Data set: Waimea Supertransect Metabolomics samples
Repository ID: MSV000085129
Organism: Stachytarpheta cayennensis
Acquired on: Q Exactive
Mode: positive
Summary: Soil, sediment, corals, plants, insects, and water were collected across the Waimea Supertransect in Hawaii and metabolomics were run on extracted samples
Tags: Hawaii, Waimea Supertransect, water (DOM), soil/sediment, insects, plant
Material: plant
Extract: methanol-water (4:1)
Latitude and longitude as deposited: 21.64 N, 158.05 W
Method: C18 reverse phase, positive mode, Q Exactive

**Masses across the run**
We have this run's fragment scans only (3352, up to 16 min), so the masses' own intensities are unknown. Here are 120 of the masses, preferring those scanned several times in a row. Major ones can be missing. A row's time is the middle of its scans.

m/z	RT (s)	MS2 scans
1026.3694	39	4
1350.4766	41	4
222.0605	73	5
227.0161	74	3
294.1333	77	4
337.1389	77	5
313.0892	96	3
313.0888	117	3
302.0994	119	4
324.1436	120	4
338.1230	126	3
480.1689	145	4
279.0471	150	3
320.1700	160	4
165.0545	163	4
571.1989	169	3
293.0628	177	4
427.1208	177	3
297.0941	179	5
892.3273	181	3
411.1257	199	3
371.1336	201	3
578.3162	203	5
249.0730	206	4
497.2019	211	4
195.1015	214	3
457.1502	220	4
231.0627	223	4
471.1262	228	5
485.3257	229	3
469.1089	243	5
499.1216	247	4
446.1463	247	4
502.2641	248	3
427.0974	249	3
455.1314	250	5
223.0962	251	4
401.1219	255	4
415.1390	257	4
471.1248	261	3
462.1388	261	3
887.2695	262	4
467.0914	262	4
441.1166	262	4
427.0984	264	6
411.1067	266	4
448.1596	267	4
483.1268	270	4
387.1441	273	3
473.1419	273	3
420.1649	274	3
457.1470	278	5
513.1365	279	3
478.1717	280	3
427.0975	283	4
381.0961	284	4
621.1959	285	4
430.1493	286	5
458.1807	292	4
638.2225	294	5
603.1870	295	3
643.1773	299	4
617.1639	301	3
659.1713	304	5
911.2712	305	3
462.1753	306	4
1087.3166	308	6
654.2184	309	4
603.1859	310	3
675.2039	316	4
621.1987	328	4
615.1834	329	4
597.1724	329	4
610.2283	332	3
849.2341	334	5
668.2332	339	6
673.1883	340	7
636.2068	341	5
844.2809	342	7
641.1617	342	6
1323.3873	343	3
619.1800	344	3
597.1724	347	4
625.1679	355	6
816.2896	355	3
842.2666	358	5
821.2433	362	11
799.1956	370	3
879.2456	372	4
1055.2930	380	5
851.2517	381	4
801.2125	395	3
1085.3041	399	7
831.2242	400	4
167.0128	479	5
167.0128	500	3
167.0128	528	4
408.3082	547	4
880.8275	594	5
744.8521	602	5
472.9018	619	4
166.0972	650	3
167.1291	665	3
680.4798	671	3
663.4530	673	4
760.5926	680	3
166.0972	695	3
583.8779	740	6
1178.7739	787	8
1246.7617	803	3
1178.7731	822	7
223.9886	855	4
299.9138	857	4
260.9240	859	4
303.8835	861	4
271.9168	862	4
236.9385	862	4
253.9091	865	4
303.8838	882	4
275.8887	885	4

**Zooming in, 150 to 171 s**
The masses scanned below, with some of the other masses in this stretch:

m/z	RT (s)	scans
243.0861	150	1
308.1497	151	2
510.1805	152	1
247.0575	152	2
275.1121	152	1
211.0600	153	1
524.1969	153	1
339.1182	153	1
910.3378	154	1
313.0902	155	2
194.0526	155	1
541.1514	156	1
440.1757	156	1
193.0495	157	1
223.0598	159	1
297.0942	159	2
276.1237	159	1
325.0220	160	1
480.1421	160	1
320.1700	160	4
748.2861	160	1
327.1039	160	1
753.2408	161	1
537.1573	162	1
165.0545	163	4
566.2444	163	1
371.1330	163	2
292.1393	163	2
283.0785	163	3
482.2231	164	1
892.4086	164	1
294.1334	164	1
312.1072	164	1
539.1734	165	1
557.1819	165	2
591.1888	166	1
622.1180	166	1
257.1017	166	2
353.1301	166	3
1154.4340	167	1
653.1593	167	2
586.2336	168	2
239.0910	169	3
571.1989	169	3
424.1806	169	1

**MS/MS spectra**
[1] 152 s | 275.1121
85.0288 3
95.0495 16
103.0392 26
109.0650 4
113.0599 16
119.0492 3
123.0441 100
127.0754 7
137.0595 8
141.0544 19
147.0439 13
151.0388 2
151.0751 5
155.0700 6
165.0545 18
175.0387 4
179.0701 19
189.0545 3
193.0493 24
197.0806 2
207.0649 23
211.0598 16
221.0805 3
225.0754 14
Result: Likely formula C12H18O7 ([M+H]+, ion C12H19O7+).

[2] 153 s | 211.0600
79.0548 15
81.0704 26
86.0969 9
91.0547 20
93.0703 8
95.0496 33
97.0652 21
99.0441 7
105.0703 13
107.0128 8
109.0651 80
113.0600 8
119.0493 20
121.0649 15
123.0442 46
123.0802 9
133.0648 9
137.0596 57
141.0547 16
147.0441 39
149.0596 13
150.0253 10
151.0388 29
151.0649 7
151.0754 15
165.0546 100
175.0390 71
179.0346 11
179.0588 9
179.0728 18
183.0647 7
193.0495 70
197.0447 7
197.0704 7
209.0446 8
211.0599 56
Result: Ion formula C10H11O5+; adduct and structure open.

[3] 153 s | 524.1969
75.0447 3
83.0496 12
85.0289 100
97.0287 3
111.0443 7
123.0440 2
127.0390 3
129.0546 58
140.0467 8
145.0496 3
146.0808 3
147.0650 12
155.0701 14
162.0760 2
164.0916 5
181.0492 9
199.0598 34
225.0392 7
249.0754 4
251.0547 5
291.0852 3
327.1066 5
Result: Peaks explained: 199.0598 C9H11O5+, 155.0701 C8H11O3+, 147.0650 C6H11O4+, 129.0546 C6H9O3+, 85.0289 C4H5O2+, 83.0496 C5H7O+. Likely formula C21H30O14 ([M+NH4]+, ion C21H34NO14+). Class: Tannins.

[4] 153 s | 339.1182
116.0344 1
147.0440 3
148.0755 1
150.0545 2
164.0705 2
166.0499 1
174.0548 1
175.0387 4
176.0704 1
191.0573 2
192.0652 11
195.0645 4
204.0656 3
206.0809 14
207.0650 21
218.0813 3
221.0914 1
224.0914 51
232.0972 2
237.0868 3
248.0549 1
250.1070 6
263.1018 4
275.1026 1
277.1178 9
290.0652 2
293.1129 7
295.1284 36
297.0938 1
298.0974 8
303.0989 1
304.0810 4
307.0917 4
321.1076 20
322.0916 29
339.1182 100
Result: Fragments: 321.1076 C15H17N2O6+, 295.1284 C14H19N2O5+, 224.0914 C11H14NO4+, 207.0650 C11H11O4+. Ion formula C15H19N2O7+; adduct and structure open. Class: Carboxylic acids and derivatives.

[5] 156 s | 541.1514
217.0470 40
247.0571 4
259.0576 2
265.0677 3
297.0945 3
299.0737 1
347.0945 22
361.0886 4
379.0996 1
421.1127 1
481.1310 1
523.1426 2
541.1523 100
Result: Likely formula C22H30O14 ([M+Na]+, ion C22H30NaO14+).

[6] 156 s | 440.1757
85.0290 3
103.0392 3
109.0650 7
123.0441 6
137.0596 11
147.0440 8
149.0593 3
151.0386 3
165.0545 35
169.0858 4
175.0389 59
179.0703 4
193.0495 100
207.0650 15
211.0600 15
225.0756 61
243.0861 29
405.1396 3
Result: Likely formula C17H26O12 ([M+NH4]+, ion C17H30NO12+). Class: Prenol lipids.
Chance of each structure for C17H26O12 [M+NH4]+:
- Lamiide, COC(=O)C1=COC(OC2OC(CO)C(O)C(O)C2O)C2C1(O)CC(O)C2(C)O, p=15%
- COC(=O)C1=COC(OC2OC(CO)C(O)C(O)C2O)C2C(C)(O)CC(O)C12O, p=5%
- COC(=O)C1=COC(OC2OC(CO)C(O)C(O)C2O)C2C(C)C(O)C(O)C12O, p=3%
- not listed, p=77%

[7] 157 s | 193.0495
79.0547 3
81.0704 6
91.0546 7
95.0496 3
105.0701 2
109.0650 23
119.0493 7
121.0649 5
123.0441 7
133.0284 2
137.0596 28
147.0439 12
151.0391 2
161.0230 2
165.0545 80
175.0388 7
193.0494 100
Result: Level 3: related to the [M+H]+ ion of 4,6,8-trihydroxy-3-methyl-3,4-dihydroisochromen-1-one, CC1OC(=O)c2c(O)cc(O)cc2C1O, with -H2O (-18.0106 Da). That gives C10H9O4+. Suggests water lost: an anhydro form, or an in-source dehydration ion of the same compound. The scaffold is a hypothesis.

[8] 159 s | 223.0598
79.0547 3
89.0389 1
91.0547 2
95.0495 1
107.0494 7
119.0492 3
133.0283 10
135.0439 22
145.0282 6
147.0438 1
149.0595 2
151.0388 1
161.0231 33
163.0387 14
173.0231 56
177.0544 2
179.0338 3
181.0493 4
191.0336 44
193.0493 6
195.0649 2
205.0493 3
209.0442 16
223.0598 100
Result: Fragments: 209.0442 C10H9O5+, 191.0336 C10H7O4+, 163.0387 C9H7O3+, 161.0231 C9H5O3+, 135.0439 C8H7O2+, 133.0283 C8H5O2+. Ion formula C11H11O5+; adduct and structure open.

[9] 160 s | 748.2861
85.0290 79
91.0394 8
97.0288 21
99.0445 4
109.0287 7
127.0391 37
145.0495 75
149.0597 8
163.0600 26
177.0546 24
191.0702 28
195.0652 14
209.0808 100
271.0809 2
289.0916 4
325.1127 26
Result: Peaks explained: 209.0808 C11H13O4+, 145.0495 C6H9O4+, 85.0290 C4H5O2+. Likely formula C29H46O21 ([M+NH4]+, ion C29H50NO21+). Class: Prenol lipids.
Chance of each structure for C29H46O21 [M+NH4]+:
- COC(=O)C1=COC(OC2OC(COC3OC(CO)C(O)C(O)C3O)C(O)C(O)C2OC2OC(CO)C(O)C(O)C2O)C2C1C(O)CC2(C)O (in silico), p=6%
- COC(=O)C1=COC(OC2OC(COC3OC(COC4OC(CO)C(O)C(O)C4O)C(O)C(O)C3O)C(O)C(O)C2O)C2C1C(O)CC2(C)O (in silico), p=4%
- COC(=O)C1=COC(OC2OC(COC3OC(CO)C(O)C(O)C3OC3OC(CO)C(O)C(O)C3O)C(O)C(O)C2O)C2C1C(O)CC2(C)O (in silico), p=3%
- not listed, p=87%

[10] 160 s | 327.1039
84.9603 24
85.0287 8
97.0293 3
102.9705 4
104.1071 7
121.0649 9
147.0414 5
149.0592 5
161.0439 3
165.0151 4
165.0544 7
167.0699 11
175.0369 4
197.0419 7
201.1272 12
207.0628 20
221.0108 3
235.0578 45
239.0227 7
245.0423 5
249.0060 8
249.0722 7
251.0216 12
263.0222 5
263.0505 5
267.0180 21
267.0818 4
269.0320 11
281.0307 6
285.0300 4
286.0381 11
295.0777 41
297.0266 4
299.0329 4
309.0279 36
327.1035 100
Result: Losses from the precursor: CH4O to 295.0777. Tentative composition C16H17F2O5+.
Chance of each structure for C16H16F2O5 [M+H]+:
- COC(=O)C1=C(O)CCC(C(=O)OC)(c2ccc(F)cc2F)C1, p=17%
- COC(=O)C1CC(C(=O)OC)(c2ccc(F)cc2F)CCC1=O, p=10%
- not listed, p=73%

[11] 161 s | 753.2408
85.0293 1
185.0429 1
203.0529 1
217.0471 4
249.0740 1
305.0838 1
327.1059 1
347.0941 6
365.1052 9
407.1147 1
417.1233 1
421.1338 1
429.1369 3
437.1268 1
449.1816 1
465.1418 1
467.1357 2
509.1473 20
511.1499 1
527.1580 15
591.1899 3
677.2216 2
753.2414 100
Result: Elutes with scan 9, and together they fit one molecule, C29H46O21, as [M+NH4]+ there and [M+Na]+ here. So this ion is probably C29H46NaO21+.

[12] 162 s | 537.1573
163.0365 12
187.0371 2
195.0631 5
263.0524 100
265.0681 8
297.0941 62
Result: Likely formula C23H30O13 ([M+Na]+, ion C23H30NaO13+).

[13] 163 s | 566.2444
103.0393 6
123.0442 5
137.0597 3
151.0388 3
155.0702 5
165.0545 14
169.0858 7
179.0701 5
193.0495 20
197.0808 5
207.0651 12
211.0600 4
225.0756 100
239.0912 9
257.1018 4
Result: Tentative composition C24H40NO14+.

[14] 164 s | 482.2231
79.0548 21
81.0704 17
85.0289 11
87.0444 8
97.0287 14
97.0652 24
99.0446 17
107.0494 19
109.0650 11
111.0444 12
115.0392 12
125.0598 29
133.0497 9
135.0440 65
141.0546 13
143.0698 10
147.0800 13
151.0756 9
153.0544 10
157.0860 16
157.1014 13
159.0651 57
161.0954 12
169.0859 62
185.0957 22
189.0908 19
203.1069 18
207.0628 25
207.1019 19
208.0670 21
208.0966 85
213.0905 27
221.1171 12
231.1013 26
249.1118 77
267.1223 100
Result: Tentative composition C20H36NO12+.

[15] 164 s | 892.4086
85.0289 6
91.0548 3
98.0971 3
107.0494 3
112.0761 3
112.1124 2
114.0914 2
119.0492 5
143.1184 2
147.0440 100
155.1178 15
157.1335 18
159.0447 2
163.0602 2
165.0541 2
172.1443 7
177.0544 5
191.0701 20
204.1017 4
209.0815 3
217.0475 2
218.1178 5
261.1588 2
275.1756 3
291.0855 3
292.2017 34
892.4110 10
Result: Tentative composition C43H62N3O17+.

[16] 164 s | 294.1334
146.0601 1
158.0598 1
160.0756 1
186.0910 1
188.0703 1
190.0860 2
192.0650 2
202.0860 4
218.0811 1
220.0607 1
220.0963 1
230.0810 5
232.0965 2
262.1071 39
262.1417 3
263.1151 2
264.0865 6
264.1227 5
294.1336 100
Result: Losses from the precursor: CH2O to 264.1227, CH4O to 262.1071. Peaks explained: 264.1227 C14H18NO4+, 264.0865 C13H14NO5+, 262.1071 C14H16NO4+. Tentative composition C15H20NO5+.

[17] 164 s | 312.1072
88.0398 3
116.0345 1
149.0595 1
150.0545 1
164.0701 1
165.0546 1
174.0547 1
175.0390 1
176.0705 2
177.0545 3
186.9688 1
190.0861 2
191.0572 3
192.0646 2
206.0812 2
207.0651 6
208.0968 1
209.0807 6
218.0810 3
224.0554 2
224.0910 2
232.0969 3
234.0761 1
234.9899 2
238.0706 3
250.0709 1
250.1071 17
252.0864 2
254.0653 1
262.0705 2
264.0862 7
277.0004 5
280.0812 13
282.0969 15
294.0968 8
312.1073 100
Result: Tentative composition C14H18NO7+.

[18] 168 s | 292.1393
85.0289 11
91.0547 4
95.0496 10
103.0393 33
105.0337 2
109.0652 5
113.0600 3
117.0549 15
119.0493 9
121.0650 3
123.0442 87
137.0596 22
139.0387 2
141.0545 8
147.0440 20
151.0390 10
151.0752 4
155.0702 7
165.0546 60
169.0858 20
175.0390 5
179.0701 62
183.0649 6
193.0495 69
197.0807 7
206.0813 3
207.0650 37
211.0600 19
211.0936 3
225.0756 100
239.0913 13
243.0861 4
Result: Likely formula C12H18O7 ([M+NH4]+, ion C12H22NO7+).
Chance of each structure for C12H18O7 [M+NH4]+:
- COC(=O)C1C(OC)OC(O)C2C(C)OC(=O)CC12, p=10%
- not listed, p=90%

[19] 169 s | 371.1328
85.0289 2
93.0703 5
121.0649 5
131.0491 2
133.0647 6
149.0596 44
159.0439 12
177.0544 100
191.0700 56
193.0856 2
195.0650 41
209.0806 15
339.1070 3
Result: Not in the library, but it fragments like Dehydrologanin (COC(=O)C1=COC(OC2OC(CO)C(O)C(O)C2O)C2C(C)C(=O)CC12) offset by -18.0106 = -H2O. Ion formula C17H23O9+. The scaffold is a hypothesis.

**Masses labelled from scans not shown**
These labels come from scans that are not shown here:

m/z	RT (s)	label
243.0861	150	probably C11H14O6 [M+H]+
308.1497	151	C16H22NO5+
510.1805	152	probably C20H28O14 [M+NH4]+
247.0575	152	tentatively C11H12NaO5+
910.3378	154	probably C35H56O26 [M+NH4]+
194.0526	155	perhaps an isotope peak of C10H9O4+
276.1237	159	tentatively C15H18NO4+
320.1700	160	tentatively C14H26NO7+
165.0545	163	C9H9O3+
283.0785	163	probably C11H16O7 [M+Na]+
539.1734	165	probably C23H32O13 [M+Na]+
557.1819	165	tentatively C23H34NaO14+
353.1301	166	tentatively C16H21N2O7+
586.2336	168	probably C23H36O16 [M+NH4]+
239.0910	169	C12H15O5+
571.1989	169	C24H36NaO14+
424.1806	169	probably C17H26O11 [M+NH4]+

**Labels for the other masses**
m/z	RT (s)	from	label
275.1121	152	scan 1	probably C12H18O7 [M+H]+
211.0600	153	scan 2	C10H11O5+
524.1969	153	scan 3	probably C21H30O14 [M+NH4]+
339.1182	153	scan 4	C15H19N2O7+
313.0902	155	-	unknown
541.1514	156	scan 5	probably C22H30O14 [M+Na]+
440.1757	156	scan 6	probably C17H26O12 [M+NH4]+
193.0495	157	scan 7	C10H9O4+
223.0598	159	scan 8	C11H11O5+
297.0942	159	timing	probably [M+Na]+ of the molecule that gives 292.1393 (C12H18O7)
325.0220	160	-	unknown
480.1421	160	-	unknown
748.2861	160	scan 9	probably C29H46O21 [M+NH4]+
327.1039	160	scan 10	tentatively C16H17F2O5+
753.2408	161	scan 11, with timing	probably [M+Na]+ of the molecule that gives 748.2861 (C29H46O21)
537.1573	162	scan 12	probably C23H30O13 [M+Na]+
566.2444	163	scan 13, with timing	probably [2M+NH4]+ of the molecule that gives 292.1393 (C12H18O7)
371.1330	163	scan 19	C17H23O9+
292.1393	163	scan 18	probably C12H18O7 [M+NH4]+
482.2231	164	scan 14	tentatively C20H36NO12+
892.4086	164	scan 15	tentatively C43H62N3O17+
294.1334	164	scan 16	tentatively C15H20NO5+
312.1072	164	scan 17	tentatively C14H18NO7+
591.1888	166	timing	probably [M+Na]+ of the molecule that gives 586.2336 (C23H36O16)
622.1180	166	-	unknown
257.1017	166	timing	probably [M+H-H2O]+ of the molecule that gives 292.1393 (C12H18O7)
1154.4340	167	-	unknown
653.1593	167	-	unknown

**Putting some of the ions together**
- At 160 s, 2 masses probably come from one molecule, C29H46O21: 748.2861 [M+NH4]+ and 753.2408 [M+Na]+.
- At 163 s, 4 masses probably come from one molecule, C12H18O7: 292.1393 [M+NH4]+, 297.0942 [M+Na]+, 257.1017 [M+H-H2O]+ and 566.2444 [2M+NH4]+.
- At 168 s, 2 masses probably come from one molecule, C23H36O16: 586.2336 [M+NH4]+ and 591.1888 [M+Na]+.